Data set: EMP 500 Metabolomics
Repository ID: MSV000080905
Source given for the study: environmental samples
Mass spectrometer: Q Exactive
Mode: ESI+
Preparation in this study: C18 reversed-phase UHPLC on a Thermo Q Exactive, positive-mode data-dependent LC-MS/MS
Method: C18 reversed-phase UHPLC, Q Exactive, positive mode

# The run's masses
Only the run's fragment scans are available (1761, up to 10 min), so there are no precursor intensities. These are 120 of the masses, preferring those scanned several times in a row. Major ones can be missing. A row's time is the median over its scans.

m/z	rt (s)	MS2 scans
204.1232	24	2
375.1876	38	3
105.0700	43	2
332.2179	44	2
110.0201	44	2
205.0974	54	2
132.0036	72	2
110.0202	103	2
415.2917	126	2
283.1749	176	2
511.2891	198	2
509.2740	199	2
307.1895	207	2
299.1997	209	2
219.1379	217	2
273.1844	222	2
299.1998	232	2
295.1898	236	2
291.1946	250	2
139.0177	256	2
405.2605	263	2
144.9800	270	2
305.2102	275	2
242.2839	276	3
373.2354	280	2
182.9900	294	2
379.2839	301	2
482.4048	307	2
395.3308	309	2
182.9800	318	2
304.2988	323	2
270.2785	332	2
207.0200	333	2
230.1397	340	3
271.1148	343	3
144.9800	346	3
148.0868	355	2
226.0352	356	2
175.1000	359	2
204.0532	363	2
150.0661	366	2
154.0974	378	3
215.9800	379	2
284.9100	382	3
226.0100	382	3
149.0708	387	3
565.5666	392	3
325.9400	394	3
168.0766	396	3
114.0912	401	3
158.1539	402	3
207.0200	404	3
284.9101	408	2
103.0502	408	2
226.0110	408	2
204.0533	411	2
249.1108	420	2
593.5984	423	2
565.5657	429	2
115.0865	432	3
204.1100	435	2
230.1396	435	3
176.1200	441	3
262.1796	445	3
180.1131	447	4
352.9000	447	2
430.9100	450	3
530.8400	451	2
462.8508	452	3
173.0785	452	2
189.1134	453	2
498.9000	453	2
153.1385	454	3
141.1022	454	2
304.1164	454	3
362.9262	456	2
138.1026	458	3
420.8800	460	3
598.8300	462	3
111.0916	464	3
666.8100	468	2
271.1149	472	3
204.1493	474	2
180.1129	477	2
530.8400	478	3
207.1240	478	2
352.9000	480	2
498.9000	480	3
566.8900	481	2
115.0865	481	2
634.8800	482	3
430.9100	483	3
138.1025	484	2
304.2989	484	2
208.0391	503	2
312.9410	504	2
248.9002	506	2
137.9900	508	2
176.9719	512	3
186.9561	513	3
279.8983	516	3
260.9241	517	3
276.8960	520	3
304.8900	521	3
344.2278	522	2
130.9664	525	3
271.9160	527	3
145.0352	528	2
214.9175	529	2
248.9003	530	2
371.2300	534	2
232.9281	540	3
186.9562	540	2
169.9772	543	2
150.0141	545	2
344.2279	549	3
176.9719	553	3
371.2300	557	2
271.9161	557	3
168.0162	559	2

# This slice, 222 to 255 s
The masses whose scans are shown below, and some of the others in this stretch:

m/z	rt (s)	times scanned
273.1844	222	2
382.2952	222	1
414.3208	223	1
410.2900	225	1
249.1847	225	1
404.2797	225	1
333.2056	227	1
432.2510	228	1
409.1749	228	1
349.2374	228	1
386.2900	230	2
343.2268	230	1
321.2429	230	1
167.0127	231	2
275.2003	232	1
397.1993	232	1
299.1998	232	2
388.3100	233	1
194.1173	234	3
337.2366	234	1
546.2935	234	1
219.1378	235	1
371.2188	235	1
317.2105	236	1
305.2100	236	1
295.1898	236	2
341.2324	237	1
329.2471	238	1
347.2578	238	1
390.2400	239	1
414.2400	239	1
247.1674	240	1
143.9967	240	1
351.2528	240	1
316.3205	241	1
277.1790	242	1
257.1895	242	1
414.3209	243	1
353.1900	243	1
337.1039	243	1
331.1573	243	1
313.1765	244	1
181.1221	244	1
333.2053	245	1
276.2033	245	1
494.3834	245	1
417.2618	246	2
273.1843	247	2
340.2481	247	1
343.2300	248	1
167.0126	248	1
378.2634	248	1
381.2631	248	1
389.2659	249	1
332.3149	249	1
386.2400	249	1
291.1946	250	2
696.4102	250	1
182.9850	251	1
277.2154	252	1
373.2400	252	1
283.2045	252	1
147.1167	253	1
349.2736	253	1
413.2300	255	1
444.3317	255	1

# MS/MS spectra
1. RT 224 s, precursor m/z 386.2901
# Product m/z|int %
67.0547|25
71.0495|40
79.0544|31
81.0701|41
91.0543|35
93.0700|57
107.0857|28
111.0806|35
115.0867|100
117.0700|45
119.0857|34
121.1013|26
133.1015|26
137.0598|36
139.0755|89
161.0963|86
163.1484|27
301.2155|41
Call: The ion is C21H40NO5+. Likely class: Fatty Acyls.
Assigned peaks:
301.2155: C20H29O2+
163.1484: C12H19+
161.0963: C11H13O+
139.0755: C8H11O2+
137.0598: C8H9O2+
133.1015: C10H13+
121.1013: C9H13+
119.0857: C9H11+
117.0700: C9H9+
111.0806: C7H11O+
107.0857: C8H11+
93.0700: C7H9+
91.0543: C7H7+
81.0701: C6H9+
79.0544: C6H7+
71.0495: C4H7O+
67.0547: C5H7+

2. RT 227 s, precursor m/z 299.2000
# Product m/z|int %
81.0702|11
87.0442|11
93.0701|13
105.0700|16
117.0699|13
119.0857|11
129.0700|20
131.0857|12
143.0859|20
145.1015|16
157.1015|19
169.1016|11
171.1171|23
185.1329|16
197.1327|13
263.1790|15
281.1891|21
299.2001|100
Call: The ion is C20H27O2+.
Assigned peaks:
299.2001: C20H27O2+ precursor
281.1891: C20H25O+
263.1790: C20H23+
197.1327: C15H17+
185.1329: C14H17+
171.1171: C13H15+
169.1016: C13H13+
157.1015: C12H13+
145.1015: C11H13+
143.0859: C11H11+
131.0857: C10H11+
129.0700: C10H9+
119.0857: C9H11+
117.0699: C9H9+
105.0700: C8H9+
93.0701: C7H9+
87.0442: C4H7O2+
81.0702: C6H9+

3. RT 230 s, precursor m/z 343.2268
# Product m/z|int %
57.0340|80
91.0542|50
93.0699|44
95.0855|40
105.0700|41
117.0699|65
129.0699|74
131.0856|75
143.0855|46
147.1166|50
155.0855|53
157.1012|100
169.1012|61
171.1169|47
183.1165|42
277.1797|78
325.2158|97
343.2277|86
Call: The ion is C22H31O3+.
Assigned peaks:
343.2277: C22H31O3+ precursor
325.2158: C22H29O2+
277.1797: C17H25O3+
183.1165: C14H15+
171.1169: C13H15+
169.1012: C13H13+
157.1012: C12H13+
155.0855: C12H11+
147.1166: C11H15+
143.0855: C11H11+
131.0856: C10H11+
129.0699: C10H9+
117.0699: C9H9+
105.0700: C8H9+
95.0855: C7H11+
93.0699: C7H9+
91.0542: C7H7+
57.0340: C3H5O+
Ranked candidates for C22H32O4 [M+H-H2O]+:
Iloprost, CC#CCC(C)C(O)C=CC1C(O)CC2CC(=CCCCC(=O)O)CC21: 7%
not listed: 93%

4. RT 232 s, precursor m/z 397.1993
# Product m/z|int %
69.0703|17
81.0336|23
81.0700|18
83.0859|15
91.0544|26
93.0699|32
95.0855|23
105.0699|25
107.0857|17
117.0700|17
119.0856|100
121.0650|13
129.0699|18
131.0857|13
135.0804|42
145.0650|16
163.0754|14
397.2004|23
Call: Small ions: 131.0857 C10H11+, 129.0699 C10H9+, 119.0856 C9H11+, 117.0700 C9H9+, 107.0857 C8H11+, 105.0699 C8H9+, 95.0855 C7H11+, 93.0699 C7H9+, 91.0544 C7H7+, 83.0859 C6H11+, 81.0700 C6H9+, 69.0703 C5H9+. Tentative formulas, best first: C24H29O5+, score 0.49; C17H34O8P+, score 0.11.

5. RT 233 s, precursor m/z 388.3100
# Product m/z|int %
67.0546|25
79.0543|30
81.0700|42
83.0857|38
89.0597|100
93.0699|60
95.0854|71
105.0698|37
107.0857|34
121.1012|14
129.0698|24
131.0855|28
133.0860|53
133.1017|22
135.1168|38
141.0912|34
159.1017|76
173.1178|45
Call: Small ions: 135.1168 C10H15+, 133.1017 C10H13+, 131.0855 C10H11+, 129.0698 C10H9+, 121.1012 C9H13+, 107.0857 C8H11+, 105.0698 C8H9+, 95.0854 C7H11+, 93.0699 C7H9+, 89.0597 C4H9O2+, 83.0857 C6H11+, 81.0700 C6H9+, 79.0543 C6H7+, 67.0546 C5H7+.

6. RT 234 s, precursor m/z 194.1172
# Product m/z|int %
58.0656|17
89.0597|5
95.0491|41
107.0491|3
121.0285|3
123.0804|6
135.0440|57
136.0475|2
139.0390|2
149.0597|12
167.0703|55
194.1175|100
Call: C11H16NO2+; most likely C11H15NO2 as [M+H]+. No structure assigned.
Assigned peaks:
194.1175: C11H16NO2+ precursor
149.0597: C9H9O2+
135.0440: C8H7O2+
123.0804: C8H11O+
121.0285: C7H5O2+
107.0491: C7H7O+
95.0491: C6H7O+
58.0656: C3H8N+

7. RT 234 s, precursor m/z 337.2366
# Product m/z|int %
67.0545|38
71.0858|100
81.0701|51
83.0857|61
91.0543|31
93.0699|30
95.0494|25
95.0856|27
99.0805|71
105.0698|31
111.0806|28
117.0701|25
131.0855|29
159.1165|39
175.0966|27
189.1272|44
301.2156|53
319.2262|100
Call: The ion is C20H33O4+.
Assigned peaks:
319.2262: C20H31O3+
301.2156: C20H29O2+
189.1272: C13H17O+
175.0966: C8H15O4+
159.1165: C12H15+
131.0855: C10H11+
117.0701: C9H9+
111.0806: C7H11O+
105.0698: C8H9+
99.0805: C6H11O+
95.0856: C7H11+
95.0494: C6H7O+
93.0699: C7H9+
91.0543: C7H7+
83.0857: C6H11+
81.0701: C6H9+
71.0858: C5H11+
67.0545: C5H7+

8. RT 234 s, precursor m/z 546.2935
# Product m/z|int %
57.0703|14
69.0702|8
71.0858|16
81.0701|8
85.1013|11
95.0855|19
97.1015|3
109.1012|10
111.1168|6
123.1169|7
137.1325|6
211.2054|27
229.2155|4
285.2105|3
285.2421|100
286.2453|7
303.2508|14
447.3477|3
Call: Tentatively the lipid SQMG 14:0 (C23H44O11S, [M+NH4]+).
Assigned peaks:
285.2421: C17H33O3+
211.2054: C14H27O+
137.1325: C10H17+
123.1169: C9H15+
111.1168: C8H15+
109.1012: C8H13+
95.0855: C7H11+
85.1013: C6H13+
81.0701: C6H9+
71.0858: C5H11+
69.0702: C5H9+
57.0703: C4H9+

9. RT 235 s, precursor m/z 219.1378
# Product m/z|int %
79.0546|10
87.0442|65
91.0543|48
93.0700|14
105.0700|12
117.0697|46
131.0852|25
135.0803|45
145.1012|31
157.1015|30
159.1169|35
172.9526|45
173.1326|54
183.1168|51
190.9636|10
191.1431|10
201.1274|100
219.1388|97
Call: The ion is C14H19O2+.
Assigned peaks:
219.1388: C14H19O2+ precursor
201.1274: C14H17O+
191.1431: C13H19O+
183.1168: C14H15+
173.1326: C13H17+
159.1169: C12H15+
157.1015: C12H13+
145.1012: C11H13+
135.0803: C9H11O+
131.0852: C10H11+
117.0697: C9H9+
105.0700: C8H9+
93.0700: C7H9+
91.0543: C7H7+
87.0442: C4H7O2+
79.0546: C6H7+

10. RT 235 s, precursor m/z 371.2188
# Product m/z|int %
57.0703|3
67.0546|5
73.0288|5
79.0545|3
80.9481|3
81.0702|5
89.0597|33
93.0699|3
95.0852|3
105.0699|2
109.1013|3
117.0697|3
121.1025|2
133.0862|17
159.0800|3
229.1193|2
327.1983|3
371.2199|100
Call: Small ions: 121.1025 C9H13+, 117.0697 C9H9+, 109.1013 C8H13+, 105.0699 C8H9+, 95.0852 C7H11+, 93.0699 C7H9+, 89.0597 C4H9O2+, 81.0702 C6H9+, 79.0545 C6H7+, 73.0288 C3H5O2+, 67.0546 C5H7+, 57.0703 C4H9+. Tentative formulas, best first: C16H36O7P+, score 0.18; C18H31N2O6+, score 0.11.

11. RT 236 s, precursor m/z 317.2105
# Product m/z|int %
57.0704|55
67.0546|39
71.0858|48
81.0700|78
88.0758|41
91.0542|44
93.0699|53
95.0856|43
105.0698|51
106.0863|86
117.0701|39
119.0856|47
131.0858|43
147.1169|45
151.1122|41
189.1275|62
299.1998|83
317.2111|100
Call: The ion is C20H29O3+.
Assigned peaks:
317.2111: C20H29O3+ precursor
299.1998: C20H27O2+
189.1275: C13H17O+
151.1122: C10H15O+
147.1169: C11H15+
131.0858: C10H11+
119.0856: C9H11+
117.0701: C9H9+
105.0698: C8H9+
95.0856: C7H11+
93.0699: C7H9+
91.0542: C7H7+
81.0700: C6H9+
71.0858: C5H11+
67.0546: C5H7+
57.0704: C4H9+

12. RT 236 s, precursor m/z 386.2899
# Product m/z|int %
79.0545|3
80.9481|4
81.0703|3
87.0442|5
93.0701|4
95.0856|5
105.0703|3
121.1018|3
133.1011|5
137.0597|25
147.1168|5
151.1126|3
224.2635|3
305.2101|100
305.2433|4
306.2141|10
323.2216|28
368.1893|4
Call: Tentative composition C21H40NO5+.
Assigned peaks:
323.2216: C19H31O4+
305.2101: C19H29O3+
147.1168: C11H15+
137.0597: C8H9O2+
133.1011: C10H13+
95.0856: C7H11+
93.0701: C7H9+
87.0442: C4H7O2+
Ranked candidates for C21H36O5 [M+NH4]+:
CCOC1(CCCCCCCCCCCCC(=O)O)OC(=O)C(C)=C1C: 15%
COC(=O)CCCCCCCCCCCCC1(OC)OC(=O)C(C)=C1C (in silico): 9%
CCOC(=O)CCCCCCCCCCCCC1(O)OC(=O)C(C)=C1C: 5%
not listed: 71%

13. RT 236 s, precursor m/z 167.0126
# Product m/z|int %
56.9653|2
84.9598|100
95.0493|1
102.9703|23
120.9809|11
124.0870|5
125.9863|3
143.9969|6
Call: Likely inorganic or metal-containing ion.

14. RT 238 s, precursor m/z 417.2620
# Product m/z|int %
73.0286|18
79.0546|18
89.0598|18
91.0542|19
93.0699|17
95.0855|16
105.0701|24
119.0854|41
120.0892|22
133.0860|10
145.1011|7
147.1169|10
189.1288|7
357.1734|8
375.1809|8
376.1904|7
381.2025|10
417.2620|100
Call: Tentative composition C25H37O5+.
Assigned peaks:
417.2620: C25H37O5+ precursor
189.1288: C13H17O+
147.1169: C11H15+
145.1011: C11H13+
119.0854: C9H11+
105.0701: C8H9+
95.0855: C7H11+
93.0699: C7H9+
91.0542: C7H7+
79.0546: C6H7+
73.0286: C3H5O2+

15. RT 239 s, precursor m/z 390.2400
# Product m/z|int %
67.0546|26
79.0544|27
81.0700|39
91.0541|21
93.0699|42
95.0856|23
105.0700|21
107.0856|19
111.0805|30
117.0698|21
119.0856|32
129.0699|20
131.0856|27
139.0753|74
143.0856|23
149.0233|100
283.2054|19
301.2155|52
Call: Small ions: 143.0856 C11H11+, 131.0856 C10H11+, 129.0699 C10H9+, 119.0856 C9H11+, 117.0698 C9H9+, 107.0856 C8H11+, 105.0700 C8H9+, 95.0856 C7H11+, 93.0699 C7H9+, 91.0541 C7H7+, 81.0700 C6H9+, 79.0544 C6H7+, 67.0546 C5H7+. Tentative formulas, best first: C19H37NO5P+, score 0.10.

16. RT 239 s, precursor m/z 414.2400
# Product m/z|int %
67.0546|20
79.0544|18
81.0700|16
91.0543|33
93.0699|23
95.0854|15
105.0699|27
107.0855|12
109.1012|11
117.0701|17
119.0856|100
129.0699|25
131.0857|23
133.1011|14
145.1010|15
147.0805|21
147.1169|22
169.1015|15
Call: Small ions: 169.1015 C13H13+, 147.1169 C11H15+, 145.1010 C11H13+, 133.1011 C10H13+, 131.0857 C10H11+, 129.0699 C10H9+, 119.0856 C9H11+, 117.0701 C9H9+, 109.1012 C8H13+, 107.0855 C8H11+, 105.0699 C8H9+, 95.0854 C7H11+, 93.0699 C7H9+, 91.0543 C7H7+, 81.0700 C6H9+, 79.0544 C6H7+, 67.0546 C5H7+. Tentative formulas, best first: C21H37NO5P+, score 0.15.

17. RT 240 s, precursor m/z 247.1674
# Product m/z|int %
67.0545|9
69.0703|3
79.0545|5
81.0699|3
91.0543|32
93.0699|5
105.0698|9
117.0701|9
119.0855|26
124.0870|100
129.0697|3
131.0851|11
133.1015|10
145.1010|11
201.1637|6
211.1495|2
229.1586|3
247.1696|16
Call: The ion is C16H23O2+.

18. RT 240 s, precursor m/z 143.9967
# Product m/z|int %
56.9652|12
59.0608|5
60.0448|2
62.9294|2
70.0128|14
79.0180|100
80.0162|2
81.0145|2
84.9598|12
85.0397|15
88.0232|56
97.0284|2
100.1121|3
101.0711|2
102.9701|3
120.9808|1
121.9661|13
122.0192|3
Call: Small ions: 79.0180 C5H3O+.

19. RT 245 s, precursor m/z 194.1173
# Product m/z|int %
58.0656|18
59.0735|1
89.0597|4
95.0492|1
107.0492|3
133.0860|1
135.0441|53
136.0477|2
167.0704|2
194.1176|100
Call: C11H16NO2+; most likely C11H16NO2 as [M]+. No structure assigned.
Assigned peaks:
194.1176: C11H16NO2+ precursor
135.0441: C8H7O2+
107.0492: C7H7O+
58.0656: C3H8N+
Ranked candidates for C11H16NO2 [M]+:
(4-carboxyphenyl)methyl-trimethylazanium, C[N+](C)(C)Cc1ccc(C(=O)O)cc1: 57%
(3-carboxyphenyl)methyl-trimethylazanium, C[N+](C)(C)Cc1cccc(C(=O)O)c1: 6%
not listed: 37%

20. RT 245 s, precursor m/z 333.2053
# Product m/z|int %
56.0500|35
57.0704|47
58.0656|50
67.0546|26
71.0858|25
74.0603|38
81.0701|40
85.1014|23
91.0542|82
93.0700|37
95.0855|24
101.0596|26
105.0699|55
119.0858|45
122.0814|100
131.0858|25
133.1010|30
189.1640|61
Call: The ion is C20H29O4+.
Assigned peaks:
189.1640: C14H21+
133.1010: C10H13+
131.0858: C10H11+
119.0858: C9H11+
105.0699: C8H9+
101.0596: C5H9O2+
95.0855: C7H11+
93.0700: C7H9+
91.0542: C7H7+
85.1014: C6H13+
81.0701: C6H9+
71.0858: C5H11+
67.0546: C5H7+
57.0704: C4H9+

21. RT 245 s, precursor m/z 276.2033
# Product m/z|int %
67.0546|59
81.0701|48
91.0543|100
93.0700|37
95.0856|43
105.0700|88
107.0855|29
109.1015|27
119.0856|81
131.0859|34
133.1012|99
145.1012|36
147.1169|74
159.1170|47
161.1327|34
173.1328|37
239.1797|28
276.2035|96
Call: The ion is C18H27O2+. The selected precursor is its M+1 isotope peak.

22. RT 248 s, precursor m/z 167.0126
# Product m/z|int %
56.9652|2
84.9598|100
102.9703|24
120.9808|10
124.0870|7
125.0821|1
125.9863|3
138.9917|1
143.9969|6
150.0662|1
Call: Likely inorganic or metal-containing ion.

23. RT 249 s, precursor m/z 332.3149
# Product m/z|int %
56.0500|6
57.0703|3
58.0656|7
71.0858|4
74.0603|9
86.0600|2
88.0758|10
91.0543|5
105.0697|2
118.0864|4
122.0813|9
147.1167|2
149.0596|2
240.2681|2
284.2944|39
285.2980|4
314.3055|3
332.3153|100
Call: Tentative composition C19H42NO3+.
Assigned peaks:
332.3153: C19H42NO3+ precursor
314.3055: C19H40NO2+
284.2944: C18H38NO+
240.2681: C16H34N+
147.1167: C11H15+
122.0813: C4H12NO3+
118.0864: C5H12NO2+
105.0697: C8H9+
91.0543: C7H7+
88.0758: C4H10NO+
86.0600: C4H8NO+
74.0603: C3H8NO+
71.0858: C5H11+
58.0656: C3H8N+
57.0703: C4H9+
56.0500: C3H6N+
Ranked candidates for C19H42NO3 [M]+:
CCCCCCCCCCCCCCC[N+](O)(CCO)CCO (in silico): 14%
not listed: 86%

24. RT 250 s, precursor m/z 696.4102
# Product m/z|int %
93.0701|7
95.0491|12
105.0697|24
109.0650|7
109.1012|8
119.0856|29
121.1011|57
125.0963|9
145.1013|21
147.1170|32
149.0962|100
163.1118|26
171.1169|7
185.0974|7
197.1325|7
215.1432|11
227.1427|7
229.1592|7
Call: Small ions: 171.1169 C13H15+, 147.1170 C11H15+, 145.1013 C11H13+, 121.1011 C9H13+, 119.0856 C9H11+, 109.1012 C8H13+, 105.0697 C8H9+, 93.0701 C7H9+. Tentative formulas, best first: C40H58NO9+, score 0.11.

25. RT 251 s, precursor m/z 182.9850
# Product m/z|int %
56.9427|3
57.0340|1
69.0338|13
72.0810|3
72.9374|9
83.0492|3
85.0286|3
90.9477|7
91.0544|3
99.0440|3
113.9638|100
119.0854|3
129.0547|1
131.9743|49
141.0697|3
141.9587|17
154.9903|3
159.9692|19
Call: Likely inorganic or metal-containing ion.

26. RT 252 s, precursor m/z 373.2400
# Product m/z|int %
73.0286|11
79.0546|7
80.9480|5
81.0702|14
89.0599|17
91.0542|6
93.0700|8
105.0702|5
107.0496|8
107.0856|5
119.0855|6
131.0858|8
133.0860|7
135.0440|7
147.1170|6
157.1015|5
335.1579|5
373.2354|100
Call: The ion is C23H33O4+. A better scan would help confirm this.
Assigned peaks:
373.2354: C23H33O4+ precursor
157.1015: C12H13+
147.1170: C11H15+
135.0440: C8H7O2+
131.0858: C10H11+
119.0855: C9H11+
107.0856: C8H11+
107.0496: C7H7O+
105.0702: C8H9+
93.0700: C7H9+
91.0542: C7H7+
81.0702: C6H9+
79.0546: C6H7+
73.0286: C3H5O2+
Ranked candidates for C23H32O4 [M+H]+:
Prorenoate, CC12CCC(=O)C=C1C1CC1C1C2CCC2(C)C1CCC2(O)CCC(=O)O: 14%
not listed: 86%

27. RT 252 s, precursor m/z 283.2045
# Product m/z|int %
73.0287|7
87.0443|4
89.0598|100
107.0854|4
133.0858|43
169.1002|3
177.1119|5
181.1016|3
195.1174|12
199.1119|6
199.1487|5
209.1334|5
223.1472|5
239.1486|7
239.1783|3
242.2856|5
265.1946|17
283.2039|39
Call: The ion is C20H27O+. A better scan would help confirm this. Some main peaks are unassigned, so the spectrum may be mixed.

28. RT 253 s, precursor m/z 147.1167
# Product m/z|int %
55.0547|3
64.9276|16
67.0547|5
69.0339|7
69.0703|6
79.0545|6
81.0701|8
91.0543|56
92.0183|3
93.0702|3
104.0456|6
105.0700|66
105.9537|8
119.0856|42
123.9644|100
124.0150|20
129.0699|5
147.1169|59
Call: Tentative composition C11H15+.
Assigned peaks:
147.1169: C11H15+ precursor
119.0856: C9H11+
105.0700: C8H9+
91.0543: C7H7+
81.0701: C6H9+
79.0545: C6H7+
69.0703: C5H9+
67.0547: C5H7+

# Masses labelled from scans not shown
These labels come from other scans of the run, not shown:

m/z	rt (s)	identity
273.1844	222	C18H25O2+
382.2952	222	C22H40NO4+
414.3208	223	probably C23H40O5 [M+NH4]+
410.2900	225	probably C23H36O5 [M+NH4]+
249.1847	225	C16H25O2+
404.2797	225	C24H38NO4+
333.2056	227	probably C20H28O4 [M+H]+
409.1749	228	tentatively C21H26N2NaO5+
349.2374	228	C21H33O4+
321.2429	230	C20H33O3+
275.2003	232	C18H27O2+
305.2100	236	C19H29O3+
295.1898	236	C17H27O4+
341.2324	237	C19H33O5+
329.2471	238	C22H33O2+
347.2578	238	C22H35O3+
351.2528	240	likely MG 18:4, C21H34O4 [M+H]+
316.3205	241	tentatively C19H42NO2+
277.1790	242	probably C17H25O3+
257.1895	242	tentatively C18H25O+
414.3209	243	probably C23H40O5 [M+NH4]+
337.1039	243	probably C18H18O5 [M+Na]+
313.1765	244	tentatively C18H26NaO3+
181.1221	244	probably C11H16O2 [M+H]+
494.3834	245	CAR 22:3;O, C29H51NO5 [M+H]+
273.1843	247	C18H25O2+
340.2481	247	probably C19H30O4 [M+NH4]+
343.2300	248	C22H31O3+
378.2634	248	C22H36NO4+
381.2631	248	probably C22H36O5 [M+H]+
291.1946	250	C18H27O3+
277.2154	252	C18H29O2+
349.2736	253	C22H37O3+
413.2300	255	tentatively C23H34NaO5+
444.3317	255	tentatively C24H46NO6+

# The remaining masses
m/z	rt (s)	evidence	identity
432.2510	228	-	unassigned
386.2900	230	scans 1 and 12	C21H40NO5+
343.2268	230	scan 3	C22H31O3+
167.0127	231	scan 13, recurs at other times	probably an inorganic or metal-containing ion (perhaps background, or a peak's tail)
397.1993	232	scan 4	unassigned
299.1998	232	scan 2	C20H27O2+
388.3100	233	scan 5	unassigned
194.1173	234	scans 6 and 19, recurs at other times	probably C11H15NO2 [M+H]+ (perhaps background, or a peak's tail)
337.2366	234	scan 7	C20H33O4+
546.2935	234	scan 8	tentatively SQMG 14:0, C23H44O11S [M+NH4]+
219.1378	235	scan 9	C14H19O2+
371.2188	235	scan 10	unassigned
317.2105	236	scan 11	C20H29O3+
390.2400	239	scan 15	unassigned
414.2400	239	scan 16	unassigned
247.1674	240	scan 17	probably C16H23O2+
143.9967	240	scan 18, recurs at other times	unassigned (perhaps background, or a peak's tail)
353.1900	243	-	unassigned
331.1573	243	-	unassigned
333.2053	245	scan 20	C20H29O4+
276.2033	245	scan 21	perhaps an isotope peak of C18H27O2+
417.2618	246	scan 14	tentatively C25H37O5+
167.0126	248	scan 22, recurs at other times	probably an inorganic or metal-containing ion (perhaps background, or a peak's tail)
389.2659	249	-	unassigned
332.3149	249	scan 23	tentatively C19H42NO3+
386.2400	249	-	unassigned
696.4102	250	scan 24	unassigned
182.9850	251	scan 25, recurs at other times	probably an inorganic or metal-containing ion (perhaps background, or a peak's tail)
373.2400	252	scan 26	probably C23H33O4+
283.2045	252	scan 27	probably C20H27O+ (the spectrum may be mixed)
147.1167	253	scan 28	tentatively C11H15+